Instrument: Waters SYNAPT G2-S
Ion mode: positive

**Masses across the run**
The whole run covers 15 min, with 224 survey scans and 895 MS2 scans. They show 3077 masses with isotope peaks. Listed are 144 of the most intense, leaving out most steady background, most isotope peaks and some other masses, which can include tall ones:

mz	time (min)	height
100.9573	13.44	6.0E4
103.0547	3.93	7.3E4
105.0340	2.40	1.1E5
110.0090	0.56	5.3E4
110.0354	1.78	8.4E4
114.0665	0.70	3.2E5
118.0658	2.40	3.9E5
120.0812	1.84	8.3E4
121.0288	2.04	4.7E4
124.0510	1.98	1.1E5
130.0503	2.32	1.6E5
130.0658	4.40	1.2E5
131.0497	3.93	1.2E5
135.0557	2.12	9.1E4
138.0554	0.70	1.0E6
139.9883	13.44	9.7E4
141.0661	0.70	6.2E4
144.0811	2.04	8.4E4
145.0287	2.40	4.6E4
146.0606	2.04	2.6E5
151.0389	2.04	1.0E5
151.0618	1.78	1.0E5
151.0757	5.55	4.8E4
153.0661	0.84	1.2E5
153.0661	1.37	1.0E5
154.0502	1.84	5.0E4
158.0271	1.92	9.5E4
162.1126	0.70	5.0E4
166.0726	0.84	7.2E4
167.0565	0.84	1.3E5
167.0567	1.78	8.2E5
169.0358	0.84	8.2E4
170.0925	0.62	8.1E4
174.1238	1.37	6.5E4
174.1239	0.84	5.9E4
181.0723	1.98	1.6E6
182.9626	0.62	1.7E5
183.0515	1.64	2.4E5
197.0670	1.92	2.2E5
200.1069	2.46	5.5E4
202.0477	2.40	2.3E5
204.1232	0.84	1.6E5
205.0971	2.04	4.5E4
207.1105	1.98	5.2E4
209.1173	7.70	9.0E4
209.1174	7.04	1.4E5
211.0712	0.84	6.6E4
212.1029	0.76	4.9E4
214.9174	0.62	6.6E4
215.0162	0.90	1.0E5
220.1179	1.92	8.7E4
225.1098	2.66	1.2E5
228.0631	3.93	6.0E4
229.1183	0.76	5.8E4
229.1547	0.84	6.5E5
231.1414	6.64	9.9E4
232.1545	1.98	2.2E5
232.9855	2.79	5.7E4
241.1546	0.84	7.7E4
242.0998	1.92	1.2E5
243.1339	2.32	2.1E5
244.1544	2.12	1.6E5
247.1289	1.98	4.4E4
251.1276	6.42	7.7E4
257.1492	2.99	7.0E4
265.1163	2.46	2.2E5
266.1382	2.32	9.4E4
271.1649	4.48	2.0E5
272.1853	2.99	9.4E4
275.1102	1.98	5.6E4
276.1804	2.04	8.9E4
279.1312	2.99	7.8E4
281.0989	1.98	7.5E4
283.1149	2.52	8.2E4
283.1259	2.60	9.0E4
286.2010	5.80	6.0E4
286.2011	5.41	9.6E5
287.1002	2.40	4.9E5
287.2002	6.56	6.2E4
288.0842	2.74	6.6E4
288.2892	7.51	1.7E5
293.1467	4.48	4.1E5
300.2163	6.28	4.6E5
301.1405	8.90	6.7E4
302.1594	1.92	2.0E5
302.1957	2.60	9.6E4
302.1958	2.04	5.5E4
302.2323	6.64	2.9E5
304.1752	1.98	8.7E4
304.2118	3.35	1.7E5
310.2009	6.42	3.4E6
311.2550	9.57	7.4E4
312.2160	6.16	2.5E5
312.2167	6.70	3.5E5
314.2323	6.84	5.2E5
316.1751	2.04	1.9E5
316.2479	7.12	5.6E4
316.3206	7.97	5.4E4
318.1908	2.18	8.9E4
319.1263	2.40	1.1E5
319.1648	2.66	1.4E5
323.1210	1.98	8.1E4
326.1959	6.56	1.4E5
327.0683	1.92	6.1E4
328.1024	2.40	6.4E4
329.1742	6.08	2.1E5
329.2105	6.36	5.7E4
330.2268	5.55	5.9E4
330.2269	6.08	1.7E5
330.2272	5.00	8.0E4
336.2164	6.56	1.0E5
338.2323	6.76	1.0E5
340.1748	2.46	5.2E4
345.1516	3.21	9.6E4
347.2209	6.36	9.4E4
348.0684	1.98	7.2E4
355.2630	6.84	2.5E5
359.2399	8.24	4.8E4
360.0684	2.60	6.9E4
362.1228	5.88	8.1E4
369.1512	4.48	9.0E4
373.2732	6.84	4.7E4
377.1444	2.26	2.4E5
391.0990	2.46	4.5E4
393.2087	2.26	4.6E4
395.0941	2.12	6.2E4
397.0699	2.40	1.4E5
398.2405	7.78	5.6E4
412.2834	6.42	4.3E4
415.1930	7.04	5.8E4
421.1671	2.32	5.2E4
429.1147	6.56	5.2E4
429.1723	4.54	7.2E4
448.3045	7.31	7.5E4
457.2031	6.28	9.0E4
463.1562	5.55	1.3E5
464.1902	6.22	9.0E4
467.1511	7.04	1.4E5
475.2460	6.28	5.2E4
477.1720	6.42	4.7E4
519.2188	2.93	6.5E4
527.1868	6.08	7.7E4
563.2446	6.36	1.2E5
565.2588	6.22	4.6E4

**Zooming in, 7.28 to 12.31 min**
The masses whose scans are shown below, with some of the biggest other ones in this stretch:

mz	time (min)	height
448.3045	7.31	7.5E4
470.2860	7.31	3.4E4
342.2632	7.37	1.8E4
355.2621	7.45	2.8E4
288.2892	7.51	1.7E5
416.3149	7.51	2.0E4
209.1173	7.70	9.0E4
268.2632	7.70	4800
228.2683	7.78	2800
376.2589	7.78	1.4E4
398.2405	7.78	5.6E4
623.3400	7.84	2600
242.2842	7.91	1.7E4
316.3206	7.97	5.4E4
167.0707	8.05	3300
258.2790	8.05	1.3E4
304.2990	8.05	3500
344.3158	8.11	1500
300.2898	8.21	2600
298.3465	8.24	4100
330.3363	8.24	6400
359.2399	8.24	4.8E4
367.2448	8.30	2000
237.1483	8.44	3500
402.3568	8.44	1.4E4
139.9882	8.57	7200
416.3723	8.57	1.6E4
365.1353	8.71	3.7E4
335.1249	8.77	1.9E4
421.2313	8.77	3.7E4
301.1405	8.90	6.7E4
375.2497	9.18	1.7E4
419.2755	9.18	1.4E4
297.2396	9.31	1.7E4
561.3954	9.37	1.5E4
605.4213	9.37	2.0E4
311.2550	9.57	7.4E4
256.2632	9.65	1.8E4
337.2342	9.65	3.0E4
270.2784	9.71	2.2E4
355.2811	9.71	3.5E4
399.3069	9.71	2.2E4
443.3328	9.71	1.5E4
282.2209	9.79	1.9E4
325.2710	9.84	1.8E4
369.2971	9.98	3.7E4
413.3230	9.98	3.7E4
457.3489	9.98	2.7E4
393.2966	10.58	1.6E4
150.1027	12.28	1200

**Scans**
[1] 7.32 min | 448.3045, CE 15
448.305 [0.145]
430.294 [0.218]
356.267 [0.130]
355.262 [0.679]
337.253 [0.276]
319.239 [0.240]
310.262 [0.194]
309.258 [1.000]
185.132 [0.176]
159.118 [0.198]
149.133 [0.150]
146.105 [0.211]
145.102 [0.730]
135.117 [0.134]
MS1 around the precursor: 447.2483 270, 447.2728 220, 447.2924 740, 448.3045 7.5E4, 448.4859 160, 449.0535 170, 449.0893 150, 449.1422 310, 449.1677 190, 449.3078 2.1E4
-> C26H42NO5+; most likely C26H41NO5 as [M+H]+. No structure assigned. (p = 0.92).
Possible structures for C26H41NO5 [M+H]+ (probability): 12% CC(CCC(=O)NCC(=O)O)C1CCC2C3CCC4CC(O)CCC4(C)C3CC(=O)C12C (in silico); 88% other
Fragment ions: m/z 135.117 C10H15+; m/z 145.102 C11H13+; m/z 149.133 C11H17+; m/z 159.118 C12H15+; m/z 185.132 C14H17+; m/z 309.258 C23H33+ (loss of C3H9NO5); m/z 337.253 C24H33O+; m/z 355.262 C24H35O2+ (loss of C2H7NO3); m/z 430.294 C26H40NO4+ (loss of H2O); m/z 448.305 C26H42NO5+ (precursor)

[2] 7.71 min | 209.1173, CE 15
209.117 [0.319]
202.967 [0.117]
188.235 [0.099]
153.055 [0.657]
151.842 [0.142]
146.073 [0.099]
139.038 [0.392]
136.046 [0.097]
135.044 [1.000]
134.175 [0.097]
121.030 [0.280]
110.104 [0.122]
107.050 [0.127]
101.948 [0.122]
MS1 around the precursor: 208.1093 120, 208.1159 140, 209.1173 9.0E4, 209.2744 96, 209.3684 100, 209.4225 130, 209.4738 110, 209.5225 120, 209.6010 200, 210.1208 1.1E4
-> Ion formula C12H17O3+; adduct and structure open. (p = 0.95).
Fragment ions: m/z 107.050 C7H7O+ (loss of C5H10O2); m/z 121.030 C7H5O2+ (loss of C5H12O); m/z 135.044 C8H7O2+ (loss of C4H10O); m/z 139.038 C7H7O3+ (loss of C5H10); m/z 153.055 C8H9O3+ (loss of C4H8); m/z 209.117 C12H17O3+ (precursor)

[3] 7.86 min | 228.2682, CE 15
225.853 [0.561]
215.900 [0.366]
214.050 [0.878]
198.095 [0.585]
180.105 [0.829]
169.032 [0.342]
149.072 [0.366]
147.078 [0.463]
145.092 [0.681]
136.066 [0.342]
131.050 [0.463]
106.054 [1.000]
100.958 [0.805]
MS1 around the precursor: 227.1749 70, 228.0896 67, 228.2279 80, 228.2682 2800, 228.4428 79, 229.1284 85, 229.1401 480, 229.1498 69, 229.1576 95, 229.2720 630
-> Tentative composition C15H34N+. A better scan would help confirm this. Much of the strong signal is not assigned to this ion.

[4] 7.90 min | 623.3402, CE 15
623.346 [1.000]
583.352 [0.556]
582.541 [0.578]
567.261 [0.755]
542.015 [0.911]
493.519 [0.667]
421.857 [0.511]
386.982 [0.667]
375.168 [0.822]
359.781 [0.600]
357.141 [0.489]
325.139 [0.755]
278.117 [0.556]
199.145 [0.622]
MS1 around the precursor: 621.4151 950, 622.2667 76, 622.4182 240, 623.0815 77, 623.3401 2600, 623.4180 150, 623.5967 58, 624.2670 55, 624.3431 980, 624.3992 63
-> Ion formula C33H51O11+; adduct and structure open. A better scan would help confirm this. Much of the strong signal is not assigned to this ion.

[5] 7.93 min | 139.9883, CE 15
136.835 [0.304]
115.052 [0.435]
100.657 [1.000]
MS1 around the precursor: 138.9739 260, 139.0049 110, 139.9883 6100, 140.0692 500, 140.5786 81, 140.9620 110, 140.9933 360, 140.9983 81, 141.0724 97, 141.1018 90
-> Likely inorganic or metal-containing ion. A better scan would help confirm this. (p = 0.78)

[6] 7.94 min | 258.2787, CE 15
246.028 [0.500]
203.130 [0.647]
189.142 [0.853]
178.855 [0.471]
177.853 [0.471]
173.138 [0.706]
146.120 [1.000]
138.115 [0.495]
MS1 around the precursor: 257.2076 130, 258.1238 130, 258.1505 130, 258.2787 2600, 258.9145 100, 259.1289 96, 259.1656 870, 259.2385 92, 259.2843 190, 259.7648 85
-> Tentative composition C16H36NO+. A better scan would help confirm this. Much of the strong signal is not assigned to this ion.

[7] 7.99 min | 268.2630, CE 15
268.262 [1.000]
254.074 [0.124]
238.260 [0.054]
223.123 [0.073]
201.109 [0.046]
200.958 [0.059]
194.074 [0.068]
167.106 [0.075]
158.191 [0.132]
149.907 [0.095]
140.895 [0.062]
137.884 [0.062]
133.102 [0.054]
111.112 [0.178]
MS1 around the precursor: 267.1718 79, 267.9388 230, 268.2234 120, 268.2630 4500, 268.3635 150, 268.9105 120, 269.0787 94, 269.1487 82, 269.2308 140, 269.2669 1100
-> Tentative composition C17H34NO+. Possibly formed in the source.

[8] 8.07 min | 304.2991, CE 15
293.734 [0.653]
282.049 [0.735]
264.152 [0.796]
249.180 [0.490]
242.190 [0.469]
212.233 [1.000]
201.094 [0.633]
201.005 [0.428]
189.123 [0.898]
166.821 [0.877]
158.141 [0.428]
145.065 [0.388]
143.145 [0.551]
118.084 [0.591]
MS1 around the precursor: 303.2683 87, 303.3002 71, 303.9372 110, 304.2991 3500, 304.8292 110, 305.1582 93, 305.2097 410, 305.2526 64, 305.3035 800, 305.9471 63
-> Tentative composition C21H38N+. A better scan would help confirm this. Much of the strong signal is not assigned to this ion.

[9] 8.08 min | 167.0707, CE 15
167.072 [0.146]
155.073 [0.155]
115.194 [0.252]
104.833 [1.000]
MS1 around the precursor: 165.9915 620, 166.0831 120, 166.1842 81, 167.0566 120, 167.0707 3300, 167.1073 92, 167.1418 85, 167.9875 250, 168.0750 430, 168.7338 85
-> Ion formula C9H11O3+; adduct and structure open. A better scan would help confirm this. Much of the strong signal is not assigned to this ion.

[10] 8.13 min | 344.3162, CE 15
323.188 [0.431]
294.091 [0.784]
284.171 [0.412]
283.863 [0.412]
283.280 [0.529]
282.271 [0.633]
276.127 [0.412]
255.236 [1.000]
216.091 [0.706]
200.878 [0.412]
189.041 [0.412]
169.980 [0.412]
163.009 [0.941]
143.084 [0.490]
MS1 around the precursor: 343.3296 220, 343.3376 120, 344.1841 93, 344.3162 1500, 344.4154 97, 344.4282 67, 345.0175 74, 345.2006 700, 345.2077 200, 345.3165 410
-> Tentative composition C20H42NO3+. Much of the strong signal is not assigned to this ion.

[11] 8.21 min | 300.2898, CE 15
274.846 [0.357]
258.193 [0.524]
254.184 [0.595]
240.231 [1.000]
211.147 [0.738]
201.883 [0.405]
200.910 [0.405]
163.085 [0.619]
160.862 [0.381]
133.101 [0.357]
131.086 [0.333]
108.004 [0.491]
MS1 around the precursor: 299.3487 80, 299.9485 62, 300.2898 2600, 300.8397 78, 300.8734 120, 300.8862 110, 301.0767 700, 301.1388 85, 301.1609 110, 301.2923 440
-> Tentative composition C18H38NO2+. Much of the strong signal is not assigned to this ion.

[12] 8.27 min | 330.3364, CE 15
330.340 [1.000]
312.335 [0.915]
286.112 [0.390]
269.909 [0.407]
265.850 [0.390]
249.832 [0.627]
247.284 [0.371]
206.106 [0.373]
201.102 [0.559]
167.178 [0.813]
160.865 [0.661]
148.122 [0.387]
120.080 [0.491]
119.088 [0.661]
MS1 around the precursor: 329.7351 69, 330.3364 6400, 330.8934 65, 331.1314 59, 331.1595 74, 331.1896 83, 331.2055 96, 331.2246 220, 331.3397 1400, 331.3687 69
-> Tentative composition C20H44NO2+. A better scan would help confirm this. Much of the strong signal is not assigned to this ion.

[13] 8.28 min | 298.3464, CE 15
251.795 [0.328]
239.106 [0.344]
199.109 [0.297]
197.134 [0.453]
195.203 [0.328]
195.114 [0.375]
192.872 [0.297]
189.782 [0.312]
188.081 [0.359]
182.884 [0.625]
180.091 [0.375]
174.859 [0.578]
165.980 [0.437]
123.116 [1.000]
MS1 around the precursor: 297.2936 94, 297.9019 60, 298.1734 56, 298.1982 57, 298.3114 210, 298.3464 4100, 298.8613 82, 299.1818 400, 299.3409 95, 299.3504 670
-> Tentative composition C20H44N+. A better scan would help confirm this. Much of the strong signal is not assigned to this ion.

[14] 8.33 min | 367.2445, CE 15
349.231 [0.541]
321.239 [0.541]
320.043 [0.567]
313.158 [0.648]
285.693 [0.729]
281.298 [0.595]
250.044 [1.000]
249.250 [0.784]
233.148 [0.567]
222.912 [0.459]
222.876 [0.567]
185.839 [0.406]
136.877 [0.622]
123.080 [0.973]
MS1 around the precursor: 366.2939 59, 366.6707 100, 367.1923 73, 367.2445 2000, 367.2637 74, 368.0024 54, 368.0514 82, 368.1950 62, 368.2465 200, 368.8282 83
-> Tentative composition C19H36NaO5+. Much of the strong signal is not assigned to this ion.

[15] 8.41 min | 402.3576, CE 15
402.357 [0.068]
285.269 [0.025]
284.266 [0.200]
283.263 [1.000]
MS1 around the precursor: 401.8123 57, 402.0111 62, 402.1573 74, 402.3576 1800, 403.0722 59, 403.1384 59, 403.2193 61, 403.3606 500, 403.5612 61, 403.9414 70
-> Likely 2-hexadecanoyloxyethyl-bis(2-hydroxyethyl)-methylazanium, CCCCCCCCCCCCCCCC(=O)OCC[N+](C)(CCO)CCO or a close isomer (C23H48NO4, [M]+). (p = 0.70).
Fragment ions: m/z 283.263 C18H35O2+ (loss of C5H13NO2); m/z 402.357 C23H48NO4+ (precursor)

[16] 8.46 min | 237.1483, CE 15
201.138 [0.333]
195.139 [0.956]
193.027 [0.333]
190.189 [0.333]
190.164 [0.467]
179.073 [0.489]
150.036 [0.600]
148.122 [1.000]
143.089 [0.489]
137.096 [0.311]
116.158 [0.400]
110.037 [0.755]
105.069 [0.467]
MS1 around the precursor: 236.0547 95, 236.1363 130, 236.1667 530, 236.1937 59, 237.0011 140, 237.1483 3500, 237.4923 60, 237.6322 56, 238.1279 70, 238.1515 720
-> Ion formula C14H21O3+; adduct and structure open. A better scan would help confirm this. Much of the strong signal is not assigned to this ion.

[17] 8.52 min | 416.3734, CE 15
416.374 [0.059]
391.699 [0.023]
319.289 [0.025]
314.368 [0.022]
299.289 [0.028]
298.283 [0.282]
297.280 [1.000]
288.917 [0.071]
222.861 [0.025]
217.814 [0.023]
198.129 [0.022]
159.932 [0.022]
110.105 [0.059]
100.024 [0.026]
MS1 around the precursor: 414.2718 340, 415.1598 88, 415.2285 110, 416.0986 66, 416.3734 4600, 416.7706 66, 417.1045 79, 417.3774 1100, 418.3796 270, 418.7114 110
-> Tentative composition C24H50NO4+. Another ion of the same compound would help confirm this. (p = 0.53).
Fragment ions: m/z 297.280 C19H37O2+ (loss of C5H13NO2); m/z 416.374 C24H50NO4+ (precursor)

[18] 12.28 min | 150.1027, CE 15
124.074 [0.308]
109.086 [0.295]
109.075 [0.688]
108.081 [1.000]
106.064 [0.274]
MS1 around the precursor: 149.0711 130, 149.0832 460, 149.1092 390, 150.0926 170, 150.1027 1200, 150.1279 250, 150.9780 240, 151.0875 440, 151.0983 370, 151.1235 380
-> Ion formula C8H12N3+; adduct and structure open. (p = 0.98).
Fragment ions: m/z 106.064 C7H8N+ (loss of CH4N2); m/z 108.081 C7H10N+ (loss of CH2N2); m/z 109.075 C6H9N2+ (loss of C2H3N)

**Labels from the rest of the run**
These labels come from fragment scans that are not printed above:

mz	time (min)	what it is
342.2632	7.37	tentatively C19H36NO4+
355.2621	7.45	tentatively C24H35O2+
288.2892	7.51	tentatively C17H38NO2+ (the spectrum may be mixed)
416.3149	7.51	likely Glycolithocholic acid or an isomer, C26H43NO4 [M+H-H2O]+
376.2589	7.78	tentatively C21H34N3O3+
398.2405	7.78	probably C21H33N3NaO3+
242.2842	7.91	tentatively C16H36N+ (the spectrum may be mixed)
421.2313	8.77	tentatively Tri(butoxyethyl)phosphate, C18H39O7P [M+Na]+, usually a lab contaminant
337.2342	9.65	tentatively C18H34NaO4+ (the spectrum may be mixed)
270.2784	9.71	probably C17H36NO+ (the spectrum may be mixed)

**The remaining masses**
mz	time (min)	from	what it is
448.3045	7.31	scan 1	probably C26H41NO5 [M+H]+
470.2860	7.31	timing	probably [M+Na]+ of the molecule that gives 448.3045 (C26H41NO5)
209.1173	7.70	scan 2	C12H17O3+
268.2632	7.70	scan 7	tentatively C17H34NO+
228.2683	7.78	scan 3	tentatively C15H34N+ (the spectrum may be mixed)
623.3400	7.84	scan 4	probably C33H51O11+ (the spectrum may be mixed)
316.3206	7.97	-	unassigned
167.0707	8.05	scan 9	probably C9H11O3+ (the spectrum may be mixed)
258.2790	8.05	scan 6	tentatively C16H36NO+ (the spectrum may be mixed)
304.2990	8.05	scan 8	tentatively C21H38N+ (the spectrum may be mixed)
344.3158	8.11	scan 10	tentatively C20H42NO3+ (the spectrum may be mixed)
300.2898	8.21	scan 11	tentatively C18H38NO2+ (the spectrum may be mixed)
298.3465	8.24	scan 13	tentatively C20H44N+ (the spectrum may be mixed)
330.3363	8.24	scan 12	tentatively C20H44NO2+ (the spectrum may be mixed)
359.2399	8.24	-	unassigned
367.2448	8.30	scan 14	tentatively C19H36NaO5+ (the spectrum may be mixed)
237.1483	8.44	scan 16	probably C14H21O3+ (the spectrum may be mixed)
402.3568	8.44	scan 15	likely 2-hexadecanoyloxyethyl-bis(2-hydroxyethyl)-methylazanium or an isomer, C23H48NO4 [M]+, usually a lab contaminant
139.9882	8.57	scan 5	probably an inorganic or metal-containing ion
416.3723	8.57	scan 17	tentatively C24H50NO4+
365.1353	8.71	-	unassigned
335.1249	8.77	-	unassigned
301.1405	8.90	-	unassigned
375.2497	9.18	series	probably an ethoxylated polymer, one of a series 44.026 Da apart in neutral mass
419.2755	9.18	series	probably an ethoxylated polymer, one of a series 44.026 Da apart in neutral mass
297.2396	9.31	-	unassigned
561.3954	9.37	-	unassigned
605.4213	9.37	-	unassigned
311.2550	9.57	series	probably an ethoxylated polymer, one of a series 44.026 Da apart in neutral mass
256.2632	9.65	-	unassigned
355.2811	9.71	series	probably an ethoxylated polymer, one of a series 44.026 Da apart in neutral mass
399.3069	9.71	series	probably an ethoxylated polymer, one of a series 44.026 Da apart in neutral mass
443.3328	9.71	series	probably an ethoxylated polymer, one of a series 44.026 Da apart in neutral mass
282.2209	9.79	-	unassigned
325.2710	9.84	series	probably an ethoxylated polymer, one of a series 44.026 Da apart in neutral mass
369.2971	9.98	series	probably an ethoxylated polymer, one of a series 44.026 Da apart in neutral mass
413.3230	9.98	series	probably an ethoxylated polymer, one of a series 44.026 Da apart in neutral mass
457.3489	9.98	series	probably an ethoxylated polymer, one of a series 44.026 Da apart in neutral mass
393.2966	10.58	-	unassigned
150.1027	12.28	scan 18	C8H12N3+

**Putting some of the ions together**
- At 7.31 min, 2 masses probably come from one molecule, C26H41NO5: 448.3045 [M+H]+ and 470.2860 [M+Na]+.